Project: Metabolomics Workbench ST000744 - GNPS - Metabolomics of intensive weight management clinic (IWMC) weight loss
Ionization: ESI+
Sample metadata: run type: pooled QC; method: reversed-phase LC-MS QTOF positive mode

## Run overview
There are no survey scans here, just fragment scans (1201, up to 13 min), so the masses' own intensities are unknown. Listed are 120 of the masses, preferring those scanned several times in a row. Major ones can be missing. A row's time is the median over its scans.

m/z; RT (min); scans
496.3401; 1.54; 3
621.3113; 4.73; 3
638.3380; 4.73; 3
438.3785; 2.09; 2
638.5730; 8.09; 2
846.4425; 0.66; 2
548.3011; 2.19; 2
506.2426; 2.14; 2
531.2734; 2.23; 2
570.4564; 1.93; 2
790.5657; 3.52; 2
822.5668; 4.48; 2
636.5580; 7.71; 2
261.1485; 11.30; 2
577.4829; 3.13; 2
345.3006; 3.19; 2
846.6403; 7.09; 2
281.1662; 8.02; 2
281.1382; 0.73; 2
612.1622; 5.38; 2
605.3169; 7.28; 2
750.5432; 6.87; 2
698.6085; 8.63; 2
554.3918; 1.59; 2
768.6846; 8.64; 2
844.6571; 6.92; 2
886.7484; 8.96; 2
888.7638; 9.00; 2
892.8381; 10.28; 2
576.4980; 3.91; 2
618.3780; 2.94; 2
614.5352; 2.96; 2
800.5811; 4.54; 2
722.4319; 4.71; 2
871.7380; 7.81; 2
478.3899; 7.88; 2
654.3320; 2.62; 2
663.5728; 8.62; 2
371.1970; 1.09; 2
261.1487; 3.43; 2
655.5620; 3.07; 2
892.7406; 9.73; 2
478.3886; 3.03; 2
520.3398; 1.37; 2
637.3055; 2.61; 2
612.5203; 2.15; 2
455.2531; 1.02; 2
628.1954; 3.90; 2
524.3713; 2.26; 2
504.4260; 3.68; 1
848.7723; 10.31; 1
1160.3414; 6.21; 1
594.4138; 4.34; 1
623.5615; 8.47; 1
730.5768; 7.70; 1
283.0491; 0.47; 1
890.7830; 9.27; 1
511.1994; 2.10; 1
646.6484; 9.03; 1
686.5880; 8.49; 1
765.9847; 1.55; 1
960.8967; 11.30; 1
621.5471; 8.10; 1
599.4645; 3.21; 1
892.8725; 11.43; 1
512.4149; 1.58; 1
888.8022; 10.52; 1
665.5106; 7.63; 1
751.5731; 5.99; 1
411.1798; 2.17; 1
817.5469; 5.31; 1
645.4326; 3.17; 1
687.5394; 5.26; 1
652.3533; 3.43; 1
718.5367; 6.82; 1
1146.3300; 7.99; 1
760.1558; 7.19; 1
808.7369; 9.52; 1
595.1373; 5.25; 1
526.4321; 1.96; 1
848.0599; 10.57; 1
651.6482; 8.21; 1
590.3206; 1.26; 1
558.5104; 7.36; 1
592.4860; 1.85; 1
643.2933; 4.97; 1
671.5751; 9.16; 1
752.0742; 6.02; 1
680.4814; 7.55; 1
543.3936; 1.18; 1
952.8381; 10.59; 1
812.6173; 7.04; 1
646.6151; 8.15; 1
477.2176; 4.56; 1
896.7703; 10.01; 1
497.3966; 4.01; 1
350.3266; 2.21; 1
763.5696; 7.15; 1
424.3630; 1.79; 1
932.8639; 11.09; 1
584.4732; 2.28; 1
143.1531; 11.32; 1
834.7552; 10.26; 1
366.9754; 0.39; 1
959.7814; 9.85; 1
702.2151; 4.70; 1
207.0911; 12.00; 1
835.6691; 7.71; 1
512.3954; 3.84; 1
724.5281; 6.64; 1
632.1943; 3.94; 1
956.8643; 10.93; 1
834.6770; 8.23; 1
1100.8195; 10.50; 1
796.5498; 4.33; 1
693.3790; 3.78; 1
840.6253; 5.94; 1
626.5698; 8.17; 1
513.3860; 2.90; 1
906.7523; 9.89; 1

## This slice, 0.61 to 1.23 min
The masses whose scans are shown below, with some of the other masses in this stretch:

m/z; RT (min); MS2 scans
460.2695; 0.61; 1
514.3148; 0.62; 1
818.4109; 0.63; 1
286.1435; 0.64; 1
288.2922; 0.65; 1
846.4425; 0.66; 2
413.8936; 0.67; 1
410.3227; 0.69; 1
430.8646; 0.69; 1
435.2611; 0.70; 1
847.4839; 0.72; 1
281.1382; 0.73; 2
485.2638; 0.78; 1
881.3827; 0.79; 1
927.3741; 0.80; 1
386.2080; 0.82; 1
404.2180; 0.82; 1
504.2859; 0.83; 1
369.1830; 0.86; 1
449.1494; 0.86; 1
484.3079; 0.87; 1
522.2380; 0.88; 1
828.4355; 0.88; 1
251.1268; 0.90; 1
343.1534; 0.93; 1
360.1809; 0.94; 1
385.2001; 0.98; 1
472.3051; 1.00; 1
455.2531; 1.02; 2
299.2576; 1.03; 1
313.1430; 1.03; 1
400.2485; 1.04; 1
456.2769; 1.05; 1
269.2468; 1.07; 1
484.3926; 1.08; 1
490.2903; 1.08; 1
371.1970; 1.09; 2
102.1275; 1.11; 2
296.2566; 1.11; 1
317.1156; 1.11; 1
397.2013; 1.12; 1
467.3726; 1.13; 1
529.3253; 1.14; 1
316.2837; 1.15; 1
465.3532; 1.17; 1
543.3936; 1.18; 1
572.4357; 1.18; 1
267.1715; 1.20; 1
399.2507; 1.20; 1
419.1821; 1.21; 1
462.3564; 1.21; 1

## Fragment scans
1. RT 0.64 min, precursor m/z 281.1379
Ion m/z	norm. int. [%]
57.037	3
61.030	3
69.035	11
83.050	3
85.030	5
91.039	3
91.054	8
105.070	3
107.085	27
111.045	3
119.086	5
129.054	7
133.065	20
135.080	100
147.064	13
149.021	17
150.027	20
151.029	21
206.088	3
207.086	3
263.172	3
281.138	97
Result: C15H21O5+; most likely C15H20O5 as [M+H]+. No structure assigned.
Annotated peaks:
- 91.054 C7H7+
- 107.085 C8H11+
- 119.086 C9H11+
- 129.054 C6H9O3+
- 133.065 C9H9O+
- 135.080 C9H11O+
- 147.064 C6H11O4+
- 281.138 precursor

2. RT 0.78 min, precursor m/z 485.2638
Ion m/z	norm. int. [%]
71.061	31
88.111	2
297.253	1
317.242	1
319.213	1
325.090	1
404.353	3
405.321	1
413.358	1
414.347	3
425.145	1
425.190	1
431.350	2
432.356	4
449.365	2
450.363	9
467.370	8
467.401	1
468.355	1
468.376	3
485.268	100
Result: Small ions: 88.111 C5H14N+, 71.061 C3H7N2+. Formula: undetermined. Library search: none.

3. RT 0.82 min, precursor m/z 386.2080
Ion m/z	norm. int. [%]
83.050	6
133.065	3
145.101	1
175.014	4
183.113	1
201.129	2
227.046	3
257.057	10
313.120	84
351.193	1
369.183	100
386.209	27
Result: Tentative composition C19H33NO5P+.
Annotated peaks:
- 83.050 C5H7O+
- 257.057 C11H14O5P+
- 313.120 C15H22O5P+ loss of C4H11N
- 369.183 C19H30O5P+ loss of NH3
- 386.209 precursor

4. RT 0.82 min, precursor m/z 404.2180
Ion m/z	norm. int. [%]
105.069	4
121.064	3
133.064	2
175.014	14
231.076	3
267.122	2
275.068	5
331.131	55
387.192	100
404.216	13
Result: Losses from the precursor: NH3 to 387.192. Tentative formulas, best first: C21H30N3O5+ 0.84. If C21H30N3O5+: fragments: 387.192 C21H27N2O5+, 331.131 C17H19N2O5+, 275.068 C13H11N2O5+, 105.069 C8H9+. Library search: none.

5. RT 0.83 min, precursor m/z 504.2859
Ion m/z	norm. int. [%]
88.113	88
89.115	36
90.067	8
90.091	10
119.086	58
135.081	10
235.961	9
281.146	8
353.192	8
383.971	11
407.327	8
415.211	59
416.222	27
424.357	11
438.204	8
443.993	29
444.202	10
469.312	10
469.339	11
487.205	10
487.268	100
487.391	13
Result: Small ions: 135.081 C9H11O+, 119.086 C9H11+, 90.091 C4H12NO+, 88.113 C5H14N+. Formula: undetermined. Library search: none.

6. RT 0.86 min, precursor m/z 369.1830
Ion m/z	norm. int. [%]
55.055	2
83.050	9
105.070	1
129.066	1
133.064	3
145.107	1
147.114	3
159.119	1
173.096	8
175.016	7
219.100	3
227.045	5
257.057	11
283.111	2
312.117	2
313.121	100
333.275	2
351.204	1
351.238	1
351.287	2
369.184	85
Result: Losses from the precursor: C4H8 to 313.121. Tentative formulas, best first: C19H30O5P+ 0.52. The first would be C19H29O5P as [M+H]+. If C19H30O5P+: assigned ions: 313.121 C15H22O5P+, 257.057 C11H14O5P+, 227.045 C10H12O4P+, 175.016 C6H8O4P+, 173.096 C12H13O+. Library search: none.

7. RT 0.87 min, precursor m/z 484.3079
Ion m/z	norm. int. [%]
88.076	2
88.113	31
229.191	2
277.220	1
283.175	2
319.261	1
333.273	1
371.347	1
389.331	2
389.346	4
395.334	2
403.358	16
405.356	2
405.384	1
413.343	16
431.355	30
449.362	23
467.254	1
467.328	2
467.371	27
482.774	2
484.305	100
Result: Small ions: 88.113 C5H14N+, 88.076 C4H10NO+. Formula: undetermined. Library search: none.

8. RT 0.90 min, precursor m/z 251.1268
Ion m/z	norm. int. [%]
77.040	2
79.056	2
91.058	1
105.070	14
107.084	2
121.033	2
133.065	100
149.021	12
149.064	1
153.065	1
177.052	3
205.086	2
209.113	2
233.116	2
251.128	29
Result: C14H19O4+; most likely C14H18O4 as [M+H]+. No structure assigned.
Annotated peaks:
- 105.070 C8H9+
- 133.065 C9H9O+
- 251.128 precursor

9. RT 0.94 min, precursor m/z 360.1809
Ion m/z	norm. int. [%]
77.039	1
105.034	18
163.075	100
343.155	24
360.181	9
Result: Tentatively Di(propylene glycol) dibenzoate, CC(COCC(C)OC(=O)c1ccccc1)OC(=O)c1ccccc1 or a related isomer (C20H22O5, [M+NH4]+).
Chance of each structure for C20H22O5 [M+NH4]+:
- Di(propylene glycol) dibenzoate, CC(COCC(C)OC(=O)c1ccccc1)OC(=O)c1ccccc1 40%
- 3-(3-benzoyloxypropoxy)propyl benzoate, O=C(OCCCOCCCOC(=O)c1ccccc1)c1ccccc1 8%
- 2-(2-benzoyloxypropoxy)propyl benzoate, CC(COC(=O)c1ccccc1)OCC(C)OC(=O)c1ccccc1 4%
- 2-(1-benzoyloxypropan-2-yloxy)propyl benzoate, CC(COC(=O)c1ccccc1)OC(C)COC(=O)c1ccccc1 3%
- something else 45%
Annotated peaks:
- 105.034 C7H5O+
- 163.075 C10H11O2+
- 343.155 C20H23O5+ loss of NH3
- 360.181 precursor

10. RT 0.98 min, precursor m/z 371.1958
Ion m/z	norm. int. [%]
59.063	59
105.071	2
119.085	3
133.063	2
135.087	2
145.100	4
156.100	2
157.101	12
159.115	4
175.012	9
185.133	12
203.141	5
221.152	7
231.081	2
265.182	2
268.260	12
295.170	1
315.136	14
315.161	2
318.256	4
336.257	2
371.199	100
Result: Small ions: 157.101 C12H13+, 119.085 C9H11+. Formula: undetermined. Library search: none.

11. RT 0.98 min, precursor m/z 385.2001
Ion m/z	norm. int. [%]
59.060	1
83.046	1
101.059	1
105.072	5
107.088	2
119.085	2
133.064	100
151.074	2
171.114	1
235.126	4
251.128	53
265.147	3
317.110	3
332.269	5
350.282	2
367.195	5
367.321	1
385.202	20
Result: C23H29O5+; most likely C23H28O5 as [M+H]+. No structure assigned.
Annotated peaks:
- 133.064 C9H9O+
- 251.128 C14H19O4+
- 385.202 precursor

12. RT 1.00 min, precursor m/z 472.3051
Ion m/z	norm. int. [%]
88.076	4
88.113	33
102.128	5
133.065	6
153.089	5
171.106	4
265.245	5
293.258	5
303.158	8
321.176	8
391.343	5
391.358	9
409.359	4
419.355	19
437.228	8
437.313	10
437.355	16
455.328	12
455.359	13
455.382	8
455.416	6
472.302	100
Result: Small ions: 102.128 C6H16N+, 88.113 C5H14N+, 88.076 C4H10NO+. Formula: undetermined. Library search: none.

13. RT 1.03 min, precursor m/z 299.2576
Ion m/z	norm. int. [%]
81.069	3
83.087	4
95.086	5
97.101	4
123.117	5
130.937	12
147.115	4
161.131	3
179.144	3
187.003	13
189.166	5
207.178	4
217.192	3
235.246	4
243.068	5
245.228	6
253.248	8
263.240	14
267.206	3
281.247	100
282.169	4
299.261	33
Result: Tentative composition C18H35O3+. This scan alone may not settle the call.
Chance of each structure for C18H34O3 [M+H]+:
- 10-Oxooctadecanoic acid, CCCCCCCCC(=O)CCCCCCCCC(=O)O 10%
- 12-Oxooctadecanoic acid, CCCCCCC(=O)CCCCCCCCCCC(=O)O 6%
- 4-Oxooctadecanoic acid, CCCCCCCCCCCCCCC(=O)CCC(=O)O 3%
- something else 81%
Annotated peaks:
- 95.086 C7H11+
- 123.117 C9H15+
- 281.247 C18H33O2+ loss of H2O

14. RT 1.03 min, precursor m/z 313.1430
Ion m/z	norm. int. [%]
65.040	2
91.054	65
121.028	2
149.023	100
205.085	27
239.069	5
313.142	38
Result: [M+H]+ of C19H20O4; probably Benzyl butyl phthalate, CCCCOC(=O)c1ccccc1C(=O)OCc1ccccc1 or a near isomer. Class: Benzene and substituted derivatives.
Chance of each structure for C19H20O4 [M+H]+:
- Benzyl butyl phthalate, CCCCOC(=O)c1ccccc1C(=O)OCc1ccccc1 45%
- something else 55%
Annotated peaks:
- 91.054 C7H7+
- 149.023 C8H5O3+
- 205.085 C12H13O3+
- 239.069 C15H11O3+ loss of C4H10O
- 313.142 precursor

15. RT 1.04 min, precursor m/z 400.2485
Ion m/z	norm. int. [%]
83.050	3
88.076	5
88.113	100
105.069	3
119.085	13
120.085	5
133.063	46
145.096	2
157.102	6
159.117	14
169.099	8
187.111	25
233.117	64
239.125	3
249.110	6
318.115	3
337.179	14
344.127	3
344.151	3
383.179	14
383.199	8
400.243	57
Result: Small ions: 159.117 C12H15+, 119.085 C9H11+, 88.113 C5H14N+. Formula: undetermined. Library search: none.

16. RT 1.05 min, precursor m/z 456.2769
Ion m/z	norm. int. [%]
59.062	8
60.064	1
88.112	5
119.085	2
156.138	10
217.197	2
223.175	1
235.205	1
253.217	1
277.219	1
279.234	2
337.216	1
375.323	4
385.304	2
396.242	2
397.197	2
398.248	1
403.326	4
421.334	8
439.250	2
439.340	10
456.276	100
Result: Losses from the precursor: NH3 to 439.250. Small ions: 119.085 C9H11+, 88.112 C5H14N+. Formula: undetermined. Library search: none.

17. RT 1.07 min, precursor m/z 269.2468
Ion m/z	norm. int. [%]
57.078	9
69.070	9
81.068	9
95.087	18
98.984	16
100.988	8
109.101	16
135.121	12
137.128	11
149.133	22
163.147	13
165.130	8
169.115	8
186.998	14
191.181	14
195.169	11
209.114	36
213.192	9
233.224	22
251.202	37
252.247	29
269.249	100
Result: Tentative composition C17H33O2+.

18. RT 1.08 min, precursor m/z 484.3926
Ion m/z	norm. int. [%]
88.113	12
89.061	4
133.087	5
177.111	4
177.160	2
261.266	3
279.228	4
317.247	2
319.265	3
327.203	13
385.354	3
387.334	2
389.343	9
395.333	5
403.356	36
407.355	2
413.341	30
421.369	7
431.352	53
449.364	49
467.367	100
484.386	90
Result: Losses from the precursor: NH3 to 467.367. Small ions: 88.113 C5H14N+. Formula: undetermined. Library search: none.

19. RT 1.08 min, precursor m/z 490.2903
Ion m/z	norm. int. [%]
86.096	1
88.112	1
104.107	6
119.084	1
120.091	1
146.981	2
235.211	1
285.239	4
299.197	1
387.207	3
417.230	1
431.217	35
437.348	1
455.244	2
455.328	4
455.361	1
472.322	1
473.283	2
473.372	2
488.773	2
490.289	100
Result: A weak lead: LPC 14:0, C22H46NO7P, [M+Na]+.
Annotated peaks:
- 104.107 C5H14NO+
- 146.981 C2H5NaO4P+
- 431.217 C19H37NaO7P+ loss of C3H9N
- 490.289 precursor

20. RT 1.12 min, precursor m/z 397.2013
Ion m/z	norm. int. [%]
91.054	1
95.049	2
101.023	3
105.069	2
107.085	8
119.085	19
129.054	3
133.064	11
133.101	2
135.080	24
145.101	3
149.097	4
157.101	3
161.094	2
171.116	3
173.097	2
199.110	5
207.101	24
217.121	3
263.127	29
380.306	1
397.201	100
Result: Tentative composition C24H29O5+.
Chance of each structure for C24H30O6 [M+H-H2O]+:
- Dimethyldibenzylidene sorbitol, Cc1ccc(C2OC3COC(c4ccc(C)c(C)c4)OC3C(C(O)CO)O2)cc1C 10%
- Cc1cc(C)cc(C2OC3COC(c4cc(C)cc(C)c4)OC3C(C(O)CO)O2)c1 3%
- something else 87%
Annotated peaks:
- 91.054 C7H7+
- 95.049 C6H7O+
- 101.023 C4H5O3+
- 105.069 C8H9+
- 107.085 C8H11+
- 119.085 C9H11+
- 129.054 C6H9O3+
- 133.064 C9H9O+
- 133.101 C10H13+
- 135.080 C9H11O+
- 145.101 C11H13+
- 149.097 C10H13O+
- 157.101 C12H13+
- 171.116 C13H15+
- 173.097 C12H13O+
- 207.101 C12H15O3+
- 217.121 C14H17O2+
- 263.127 C15H19O4+
- 397.201 precursor

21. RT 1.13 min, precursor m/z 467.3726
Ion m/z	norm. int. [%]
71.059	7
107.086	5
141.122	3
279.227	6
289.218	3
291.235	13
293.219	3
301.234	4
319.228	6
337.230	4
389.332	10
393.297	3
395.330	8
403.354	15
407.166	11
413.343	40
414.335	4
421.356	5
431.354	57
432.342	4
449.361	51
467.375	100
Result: Tentative composition C28H51O5+. This scan alone may not settle the call.
Annotated peaks:
- 107.086 C8H11+
- 393.297 C24H41O4+ loss of C4H10O
- 395.330 C28H43O+
- 403.354 C27H47O2+ loss of CH2O2 + H2O
- 413.343 C28H45O2+ loss of 3 H2O
- 431.354 C28H47O3+ loss of 2 H2O
- 449.361 C28H49O4+ loss of H2O
- 467.375 precursor

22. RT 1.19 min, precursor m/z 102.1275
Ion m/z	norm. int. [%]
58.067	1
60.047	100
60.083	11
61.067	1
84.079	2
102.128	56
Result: Tentative composition C6H16N+.

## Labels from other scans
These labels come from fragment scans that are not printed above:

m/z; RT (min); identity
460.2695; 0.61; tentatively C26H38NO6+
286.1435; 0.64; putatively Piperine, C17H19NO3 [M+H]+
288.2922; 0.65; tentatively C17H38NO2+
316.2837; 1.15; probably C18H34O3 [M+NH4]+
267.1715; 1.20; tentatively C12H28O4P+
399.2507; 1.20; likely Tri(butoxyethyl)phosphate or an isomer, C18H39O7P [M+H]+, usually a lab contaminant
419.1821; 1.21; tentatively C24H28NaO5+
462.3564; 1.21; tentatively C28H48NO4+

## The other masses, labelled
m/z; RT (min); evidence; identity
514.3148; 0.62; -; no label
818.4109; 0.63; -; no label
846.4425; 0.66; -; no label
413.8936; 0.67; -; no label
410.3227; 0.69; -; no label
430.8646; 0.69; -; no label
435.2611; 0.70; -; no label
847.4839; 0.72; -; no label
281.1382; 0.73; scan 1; probably C15H20O5 [M+H]+
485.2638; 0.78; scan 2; no label
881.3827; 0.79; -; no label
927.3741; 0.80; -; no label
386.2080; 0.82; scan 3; tentatively C19H33NO5P+
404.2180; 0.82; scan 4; no label
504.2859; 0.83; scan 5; no label
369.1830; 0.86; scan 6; no label
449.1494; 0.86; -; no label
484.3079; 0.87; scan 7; no label
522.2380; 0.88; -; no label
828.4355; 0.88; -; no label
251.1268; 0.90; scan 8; probably C14H18O4 [M+H]+
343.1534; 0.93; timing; probably [M+H]+ of the molecule that gives 360.1809 (tentatively Di(propylene glycol) dibenzoate or an isomer), usually a lab contaminant
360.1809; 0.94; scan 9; tentatively Di(propylene glycol) dibenzoate or an isomer, C20H22O5 [M+NH4]+, usually a lab contaminant
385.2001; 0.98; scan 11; probably C23H28O5 [M+H]+
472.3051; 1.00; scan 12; no label
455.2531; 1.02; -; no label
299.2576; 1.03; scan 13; tentatively C18H35O3+
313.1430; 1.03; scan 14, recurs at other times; likely Benzyl butyl phthalate or an isomer, C19H20O4 [M+H]+, usually a lab contaminant (perhaps background, or a peak's tail)
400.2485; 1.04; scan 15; no label
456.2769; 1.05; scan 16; no label
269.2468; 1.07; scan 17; tentatively C17H33O2+
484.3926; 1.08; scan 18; no label
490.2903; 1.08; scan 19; tentatively LPC 14:0, C22H46NO7P [M+Na]+
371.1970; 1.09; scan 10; no label
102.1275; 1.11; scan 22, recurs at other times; tentatively C6H16N+ (perhaps background, or a peak's tail)
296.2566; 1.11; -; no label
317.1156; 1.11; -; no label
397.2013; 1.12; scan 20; tentatively C24H29O5+
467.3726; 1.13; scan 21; tentatively C28H51O5+
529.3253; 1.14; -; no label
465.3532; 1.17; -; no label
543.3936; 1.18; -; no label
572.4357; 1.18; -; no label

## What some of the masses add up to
- At 0.94 min, 2 masses probably come from one molecule, tentatively Di(propylene glycol) dibenzoate or an isomer (C20H22O5), usually a lab contaminant: 360.1809 [M+NH4]+ and 343.1534 [M+H]+.